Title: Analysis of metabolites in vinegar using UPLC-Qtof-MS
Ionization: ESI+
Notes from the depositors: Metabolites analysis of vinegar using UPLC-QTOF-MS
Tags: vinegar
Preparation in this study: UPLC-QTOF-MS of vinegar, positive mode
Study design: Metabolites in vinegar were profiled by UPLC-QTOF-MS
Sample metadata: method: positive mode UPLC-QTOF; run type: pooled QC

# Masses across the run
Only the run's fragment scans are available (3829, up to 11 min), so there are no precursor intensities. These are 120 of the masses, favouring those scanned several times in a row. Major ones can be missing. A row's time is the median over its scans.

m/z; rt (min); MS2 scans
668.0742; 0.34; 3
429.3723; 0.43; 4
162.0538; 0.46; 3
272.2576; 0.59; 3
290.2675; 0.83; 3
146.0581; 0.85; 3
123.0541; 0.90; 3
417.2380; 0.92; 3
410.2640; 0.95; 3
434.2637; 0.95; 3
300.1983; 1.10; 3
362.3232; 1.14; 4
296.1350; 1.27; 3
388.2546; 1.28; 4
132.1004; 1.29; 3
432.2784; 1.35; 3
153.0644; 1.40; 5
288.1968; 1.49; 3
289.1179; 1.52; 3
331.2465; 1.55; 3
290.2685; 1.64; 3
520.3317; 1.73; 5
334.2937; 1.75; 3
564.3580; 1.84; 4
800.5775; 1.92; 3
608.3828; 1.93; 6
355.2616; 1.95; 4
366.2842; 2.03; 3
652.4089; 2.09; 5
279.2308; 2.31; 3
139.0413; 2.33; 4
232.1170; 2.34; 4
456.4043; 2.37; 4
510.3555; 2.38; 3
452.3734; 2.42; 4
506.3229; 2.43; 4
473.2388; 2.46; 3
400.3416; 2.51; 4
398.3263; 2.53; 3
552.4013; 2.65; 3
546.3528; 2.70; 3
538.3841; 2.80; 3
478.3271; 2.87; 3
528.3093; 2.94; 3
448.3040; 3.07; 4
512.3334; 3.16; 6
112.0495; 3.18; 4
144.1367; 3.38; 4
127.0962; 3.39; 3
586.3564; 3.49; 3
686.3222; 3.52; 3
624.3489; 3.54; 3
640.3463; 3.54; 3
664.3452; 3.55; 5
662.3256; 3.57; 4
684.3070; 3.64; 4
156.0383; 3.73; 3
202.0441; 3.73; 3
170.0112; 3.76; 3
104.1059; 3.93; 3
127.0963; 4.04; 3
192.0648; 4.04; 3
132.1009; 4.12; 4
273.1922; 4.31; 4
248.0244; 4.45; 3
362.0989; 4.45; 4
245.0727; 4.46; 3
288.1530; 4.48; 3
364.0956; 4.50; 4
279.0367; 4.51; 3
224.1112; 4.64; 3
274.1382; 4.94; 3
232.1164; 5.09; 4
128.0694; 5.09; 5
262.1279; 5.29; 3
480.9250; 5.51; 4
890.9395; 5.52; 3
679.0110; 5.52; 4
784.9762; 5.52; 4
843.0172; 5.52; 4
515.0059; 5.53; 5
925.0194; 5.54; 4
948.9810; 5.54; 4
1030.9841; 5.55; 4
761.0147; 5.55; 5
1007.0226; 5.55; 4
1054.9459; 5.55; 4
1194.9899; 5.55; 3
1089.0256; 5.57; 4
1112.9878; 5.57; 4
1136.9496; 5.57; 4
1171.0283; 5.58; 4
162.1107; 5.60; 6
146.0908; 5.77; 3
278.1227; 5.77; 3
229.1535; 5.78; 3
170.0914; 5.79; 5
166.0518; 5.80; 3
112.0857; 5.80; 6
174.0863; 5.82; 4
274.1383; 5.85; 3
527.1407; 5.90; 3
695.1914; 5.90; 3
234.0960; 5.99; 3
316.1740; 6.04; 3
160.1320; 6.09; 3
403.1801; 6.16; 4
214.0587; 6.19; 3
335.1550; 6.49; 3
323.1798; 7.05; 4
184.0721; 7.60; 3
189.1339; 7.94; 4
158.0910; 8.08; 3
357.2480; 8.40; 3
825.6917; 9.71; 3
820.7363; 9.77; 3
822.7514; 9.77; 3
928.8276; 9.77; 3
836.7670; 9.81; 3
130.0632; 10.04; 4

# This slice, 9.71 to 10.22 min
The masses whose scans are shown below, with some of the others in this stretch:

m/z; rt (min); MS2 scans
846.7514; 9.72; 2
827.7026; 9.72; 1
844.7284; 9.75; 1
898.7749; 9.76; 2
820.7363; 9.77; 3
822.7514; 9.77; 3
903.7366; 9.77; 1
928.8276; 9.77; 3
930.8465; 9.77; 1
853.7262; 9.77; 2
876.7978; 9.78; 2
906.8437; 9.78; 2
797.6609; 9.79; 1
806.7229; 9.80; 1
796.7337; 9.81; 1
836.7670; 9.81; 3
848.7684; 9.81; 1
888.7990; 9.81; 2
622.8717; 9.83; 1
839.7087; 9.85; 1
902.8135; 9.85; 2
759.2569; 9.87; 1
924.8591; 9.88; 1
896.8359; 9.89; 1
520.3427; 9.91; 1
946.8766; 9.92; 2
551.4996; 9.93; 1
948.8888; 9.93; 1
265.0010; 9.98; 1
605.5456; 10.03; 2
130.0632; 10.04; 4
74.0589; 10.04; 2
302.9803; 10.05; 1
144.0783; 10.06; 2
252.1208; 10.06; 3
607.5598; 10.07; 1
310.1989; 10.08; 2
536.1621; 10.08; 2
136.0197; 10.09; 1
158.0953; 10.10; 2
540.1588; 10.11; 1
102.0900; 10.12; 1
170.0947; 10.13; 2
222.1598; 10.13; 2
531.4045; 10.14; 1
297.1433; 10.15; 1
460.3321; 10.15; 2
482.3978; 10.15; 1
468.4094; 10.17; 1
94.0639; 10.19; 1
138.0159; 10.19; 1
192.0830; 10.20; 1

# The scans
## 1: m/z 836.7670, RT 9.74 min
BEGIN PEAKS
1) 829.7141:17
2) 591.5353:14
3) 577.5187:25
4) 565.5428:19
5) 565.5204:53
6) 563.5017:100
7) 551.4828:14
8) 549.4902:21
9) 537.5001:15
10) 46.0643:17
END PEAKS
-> Ion formula C52H102NO6+; adduct and structure open.
Fragment ions: 591.5353 C38H71O4+; 577.5187 C37H69O4+; 565.5204 C36H69O4+; 563.5017 C36H67O4+; 549.4902 C35H65O4+

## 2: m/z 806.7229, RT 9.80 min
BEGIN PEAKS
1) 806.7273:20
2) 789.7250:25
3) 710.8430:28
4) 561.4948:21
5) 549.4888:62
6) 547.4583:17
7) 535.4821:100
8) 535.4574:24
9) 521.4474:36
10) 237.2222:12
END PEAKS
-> Tentative composition C50H96NO6+. Likely class: Glycerolipids.
Fragment ions: 806.7273 C50H96NO6+ (precursor); 549.4888 C35H65O4+; 237.2222 C16H29O+

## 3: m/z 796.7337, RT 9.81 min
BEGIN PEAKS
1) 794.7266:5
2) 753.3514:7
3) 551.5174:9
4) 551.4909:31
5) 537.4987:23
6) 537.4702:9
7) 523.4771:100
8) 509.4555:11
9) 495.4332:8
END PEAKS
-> Ion formula C49H98NO6+; adduct and structure open.

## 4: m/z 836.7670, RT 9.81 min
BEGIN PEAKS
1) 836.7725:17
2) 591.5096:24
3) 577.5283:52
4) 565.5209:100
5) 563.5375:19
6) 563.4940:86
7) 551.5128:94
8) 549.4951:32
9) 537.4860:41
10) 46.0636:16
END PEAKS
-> Ion formula C52H102NO6+; adduct and structure open. Likely class: Glycerolipids.
Fragment ions: 836.7725 C52H102NO6+ (precursor); 565.5209 C36H69O4+; 563.5375 C37H71O3+; 537.4860 C34H65O4+

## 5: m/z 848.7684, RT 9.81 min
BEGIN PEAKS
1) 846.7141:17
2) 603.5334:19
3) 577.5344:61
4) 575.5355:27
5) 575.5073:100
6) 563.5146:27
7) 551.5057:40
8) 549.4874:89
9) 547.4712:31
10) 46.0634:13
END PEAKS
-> Ion formula C53H102NO6+; adduct and structure open.
Fragment ions: 603.5334 C39H71O4+; 575.5355 C38H71O3+; 551.5057 C35H67O4+; 549.4874 C35H65O4+; 547.4712 C35H63O4+

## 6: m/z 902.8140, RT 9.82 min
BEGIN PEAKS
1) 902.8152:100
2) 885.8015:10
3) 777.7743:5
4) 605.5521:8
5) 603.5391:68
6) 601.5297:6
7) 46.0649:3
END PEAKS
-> Ion formula C57H108NO6+; adduct and structure open. Likely class: Glycerolipids.
Fragment ions: 902.8152 C57H108NO6+ (precursor); 605.5521 C39H73O4+

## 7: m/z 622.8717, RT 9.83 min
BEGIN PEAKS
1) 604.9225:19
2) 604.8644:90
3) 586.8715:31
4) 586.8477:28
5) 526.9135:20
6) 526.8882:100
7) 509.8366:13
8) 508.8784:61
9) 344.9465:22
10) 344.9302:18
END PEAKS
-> Losses from the precursor: H2O to 604.8644, 2 H2O to 586.8477.

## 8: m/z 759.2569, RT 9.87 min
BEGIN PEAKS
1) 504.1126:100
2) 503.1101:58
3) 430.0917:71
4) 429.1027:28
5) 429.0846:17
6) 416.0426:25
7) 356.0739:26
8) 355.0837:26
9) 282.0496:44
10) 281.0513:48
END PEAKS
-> Likely siloxane background ion.

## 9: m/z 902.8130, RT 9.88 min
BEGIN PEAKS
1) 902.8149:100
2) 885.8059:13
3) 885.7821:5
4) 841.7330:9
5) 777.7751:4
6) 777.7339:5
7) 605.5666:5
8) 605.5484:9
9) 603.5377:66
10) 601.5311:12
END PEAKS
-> triacylglycerol; TG 54:3; C57H104O6; [M+NH4]+. Only the total of carbons and double bonds is known.
Fragment ions: 902.8149 C57H108NO6+ (precursor); 885.7821 C57H105O6+; 777.7339 C50H97O5+; 605.5484 C39H73O4+; 603.5377 C39H71O4+; 601.5311 C36H73O6+

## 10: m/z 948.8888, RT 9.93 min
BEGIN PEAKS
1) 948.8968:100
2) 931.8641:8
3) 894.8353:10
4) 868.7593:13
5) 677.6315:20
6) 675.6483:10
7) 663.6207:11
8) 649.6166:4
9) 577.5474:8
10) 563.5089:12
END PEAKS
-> Ion formula C60H118NO6+; adduct and structure open.
Fragment ions: 948.8968 C60H118NO6+ (precursor); 931.8641 C60H115O6+; 663.6207 C43H83O4+; 649.6166 C42H81O4+; 577.5474 C38H73O3+

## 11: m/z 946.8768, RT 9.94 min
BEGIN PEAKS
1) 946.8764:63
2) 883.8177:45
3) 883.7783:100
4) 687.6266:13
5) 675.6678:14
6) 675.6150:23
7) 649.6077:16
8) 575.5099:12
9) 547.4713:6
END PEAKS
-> Tentative composition C60H116NO6+.
Fragment ions: 946.8764 C60H116NO6+ (precursor); 883.8177 C58H107O5+; 687.6266 C45H83O4+; 675.6678 C45H87O3+; 649.6077 C42H81O4+; 547.4713 C35H63O4+

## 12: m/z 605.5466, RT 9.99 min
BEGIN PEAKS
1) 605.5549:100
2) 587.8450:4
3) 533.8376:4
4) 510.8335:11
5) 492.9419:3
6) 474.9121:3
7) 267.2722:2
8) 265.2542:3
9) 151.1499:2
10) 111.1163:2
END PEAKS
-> Fragments with one fitting formula: 111.1163 C8H15+.

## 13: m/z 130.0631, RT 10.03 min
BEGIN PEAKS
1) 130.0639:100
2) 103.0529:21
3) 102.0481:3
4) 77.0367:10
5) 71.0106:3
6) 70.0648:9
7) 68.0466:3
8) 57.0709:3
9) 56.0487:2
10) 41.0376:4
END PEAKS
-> Ion formula C9H8N+; adduct and structure open.
Fragment ions: 130.0639 C9H8N+ (precursor); 103.0529 C8H7+; 77.0367 C6H5+; 41.0376 C3H5+
Chance of each structure for C9H7N [M+H]+: Isoquinoline, c1ccc2cnccc2c1: 0.11; Quinoline, c1ccc2ncccc2c1: 0.07; not listed: 0.82

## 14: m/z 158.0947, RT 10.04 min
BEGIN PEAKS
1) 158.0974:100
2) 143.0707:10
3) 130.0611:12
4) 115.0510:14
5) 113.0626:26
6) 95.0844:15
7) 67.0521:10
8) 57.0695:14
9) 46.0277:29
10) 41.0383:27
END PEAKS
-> Ion C11H12N+, likely [M+H]+ of C11H11N; structure open.

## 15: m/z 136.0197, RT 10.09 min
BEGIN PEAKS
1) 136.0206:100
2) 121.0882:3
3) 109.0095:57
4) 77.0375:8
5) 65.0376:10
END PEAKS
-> Ion formula C7H6NS+; adduct and structure open.
Fragment ions: 136.0206 C7H6NS+ (precursor); 109.0095 C6H5S+; 77.0375 C6H5+; 65.0376 C5H5+

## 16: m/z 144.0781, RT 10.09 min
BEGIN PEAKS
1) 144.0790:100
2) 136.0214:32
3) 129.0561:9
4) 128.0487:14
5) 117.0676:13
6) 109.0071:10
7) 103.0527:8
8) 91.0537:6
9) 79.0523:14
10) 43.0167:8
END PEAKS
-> Losses from the precursor: HCN to 117.0676.

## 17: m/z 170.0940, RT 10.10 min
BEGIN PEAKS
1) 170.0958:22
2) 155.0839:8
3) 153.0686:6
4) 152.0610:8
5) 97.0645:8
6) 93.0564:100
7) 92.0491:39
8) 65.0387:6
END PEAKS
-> Ion formula C12H12N+; adduct and structure open. Likely class: Benzene and substituted derivatives.
Fragment ions: 170.0958 C12H12N+ (precursor); 153.0686 C12H9+; 92.0491 C6H6N+; 65.0387 C5H5+

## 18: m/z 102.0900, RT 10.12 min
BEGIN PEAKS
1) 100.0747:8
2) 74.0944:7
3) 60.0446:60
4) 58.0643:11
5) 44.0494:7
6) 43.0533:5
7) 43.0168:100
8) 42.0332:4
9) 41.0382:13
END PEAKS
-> Ion formula C5H12NO+; adduct and structure open.
Fragment ions: 74.0944 C4H12N+; 60.0446 C2H6NO+; 58.0643 C3H8N+; 44.0494 C2H6N+; 43.0533 C3H7+; 43.0168 C2H3O+; 42.0332 C2H4N+; 41.0382 C3H5+

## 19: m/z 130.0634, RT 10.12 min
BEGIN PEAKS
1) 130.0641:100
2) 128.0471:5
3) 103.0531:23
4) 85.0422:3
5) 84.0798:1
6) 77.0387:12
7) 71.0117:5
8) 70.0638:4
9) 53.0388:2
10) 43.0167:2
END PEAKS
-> Tentative composition C9H8N+.
Fragment ions: 130.0641 C9H8N+ (precursor); 103.0531 C8H7+; 77.0387 C6H5+; 53.0388 C4H5+

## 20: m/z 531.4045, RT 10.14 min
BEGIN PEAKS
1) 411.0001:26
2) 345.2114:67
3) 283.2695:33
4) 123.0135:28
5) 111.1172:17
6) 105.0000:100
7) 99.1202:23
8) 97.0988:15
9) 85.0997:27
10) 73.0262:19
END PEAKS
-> Ion C30H59O5S+, likely [M+H]+ of C30H58O5S; structure open.
Fragment ions: 345.2114 C18H33O4S+; 111.1172 C8H15+; 105.0000 C3H5O2S+; 85.0997 C6H13+; 73.0262 C3H5O2+

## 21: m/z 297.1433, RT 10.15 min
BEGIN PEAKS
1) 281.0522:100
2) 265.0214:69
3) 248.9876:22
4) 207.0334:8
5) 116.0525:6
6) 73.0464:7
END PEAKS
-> Likely siloxane background ion.

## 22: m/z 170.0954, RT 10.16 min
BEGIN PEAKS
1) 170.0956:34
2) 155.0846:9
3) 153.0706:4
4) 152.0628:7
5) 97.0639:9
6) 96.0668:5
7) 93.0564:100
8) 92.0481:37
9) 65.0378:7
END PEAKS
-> Ion formula C12H12N+; adduct and structure open. Likely class: Benzene and substituted derivatives.
Fragment ions: 170.0956 C12H12N+ (precursor); 153.0706 C12H9+; 92.0481 C6H6N+; 65.0378 C5H5+

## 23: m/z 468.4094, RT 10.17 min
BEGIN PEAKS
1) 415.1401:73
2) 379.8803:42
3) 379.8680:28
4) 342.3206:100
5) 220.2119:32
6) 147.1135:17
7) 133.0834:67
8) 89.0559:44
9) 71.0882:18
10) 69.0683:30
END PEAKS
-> Fragments with one fitting formula: 69.0683 C5H9+.

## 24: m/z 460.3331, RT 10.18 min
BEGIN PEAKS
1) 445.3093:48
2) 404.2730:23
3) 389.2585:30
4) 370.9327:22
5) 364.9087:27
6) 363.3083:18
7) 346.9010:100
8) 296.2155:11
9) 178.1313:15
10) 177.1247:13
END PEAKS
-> Losses from the precursor: C4H8 to 404.2730.

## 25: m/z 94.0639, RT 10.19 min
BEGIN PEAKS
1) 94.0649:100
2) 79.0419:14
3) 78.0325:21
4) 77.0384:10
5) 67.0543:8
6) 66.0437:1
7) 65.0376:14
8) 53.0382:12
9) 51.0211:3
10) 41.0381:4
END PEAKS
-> Ion formula C6H8N+; adduct and structure open. Likely class: Pyridines and derivatives.
Fragment ions: 94.0649 C6H8N+ (precursor); 78.0325 C5H4N+; 77.0384 C6H5+; 67.0543 C5H7+; 65.0376 C5H5+; 53.0382 C4H5+; 51.0211 C4H3+; 41.0381 C3H5+

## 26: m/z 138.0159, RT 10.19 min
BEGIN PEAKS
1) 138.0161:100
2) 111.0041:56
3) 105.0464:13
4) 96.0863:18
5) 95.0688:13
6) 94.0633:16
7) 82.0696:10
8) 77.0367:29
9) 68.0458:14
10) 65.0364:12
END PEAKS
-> Losses from the precursor: HCN to 111.0041.

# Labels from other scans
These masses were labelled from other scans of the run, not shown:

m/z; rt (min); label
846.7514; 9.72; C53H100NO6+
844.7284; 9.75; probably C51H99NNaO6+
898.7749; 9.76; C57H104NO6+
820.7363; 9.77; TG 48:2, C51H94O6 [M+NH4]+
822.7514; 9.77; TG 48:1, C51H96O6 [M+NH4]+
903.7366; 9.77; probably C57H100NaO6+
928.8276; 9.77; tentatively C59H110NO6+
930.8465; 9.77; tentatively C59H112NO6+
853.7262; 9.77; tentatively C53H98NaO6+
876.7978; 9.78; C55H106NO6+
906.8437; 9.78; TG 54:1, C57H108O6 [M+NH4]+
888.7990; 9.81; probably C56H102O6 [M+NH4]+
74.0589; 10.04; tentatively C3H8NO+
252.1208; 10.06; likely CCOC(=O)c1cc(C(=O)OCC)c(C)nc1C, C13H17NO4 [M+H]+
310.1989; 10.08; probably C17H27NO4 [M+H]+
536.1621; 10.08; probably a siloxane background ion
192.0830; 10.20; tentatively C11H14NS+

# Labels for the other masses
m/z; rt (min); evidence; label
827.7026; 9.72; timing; probably [M+Na]+ of the molecule that gives 822.7514 (TG 48:1)
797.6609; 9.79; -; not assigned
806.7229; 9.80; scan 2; tentatively C50H96NO6+
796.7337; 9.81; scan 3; probably C49H98NO6+
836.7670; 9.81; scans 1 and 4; C52H102NO6+
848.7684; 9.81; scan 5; C53H102NO6+
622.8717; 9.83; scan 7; not assigned
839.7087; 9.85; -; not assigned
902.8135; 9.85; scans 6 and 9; TG 54:3, C57H104O6 [M+NH4]+
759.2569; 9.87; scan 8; probably a siloxane background ion
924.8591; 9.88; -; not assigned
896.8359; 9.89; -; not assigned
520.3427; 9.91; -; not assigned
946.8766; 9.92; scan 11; tentatively C60H116NO6+
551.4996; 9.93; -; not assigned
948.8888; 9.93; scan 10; C60H118NO6+
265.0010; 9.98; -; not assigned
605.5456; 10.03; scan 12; not assigned
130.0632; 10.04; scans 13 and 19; C9H8N+
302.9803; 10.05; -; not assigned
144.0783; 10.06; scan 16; not assigned
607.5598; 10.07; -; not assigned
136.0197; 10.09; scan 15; C7H6NS+
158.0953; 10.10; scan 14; probably C11H11N [M+H]+
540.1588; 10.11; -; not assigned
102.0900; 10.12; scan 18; C5H12NO+
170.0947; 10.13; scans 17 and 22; C12H12N+
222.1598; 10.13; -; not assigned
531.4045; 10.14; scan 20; probably C30H58O5S [M+H]+
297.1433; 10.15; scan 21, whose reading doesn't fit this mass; not assigned
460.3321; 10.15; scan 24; not assigned
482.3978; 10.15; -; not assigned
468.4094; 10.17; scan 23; not assigned
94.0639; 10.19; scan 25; C6H8N+
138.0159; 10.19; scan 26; not assigned

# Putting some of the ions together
- At 9.77 min, 2 masses probably come from one molecule, TG 48:1 (C51H96O6): 822.7514 [M+NH4]+ and 827.7026 [M+Na]+.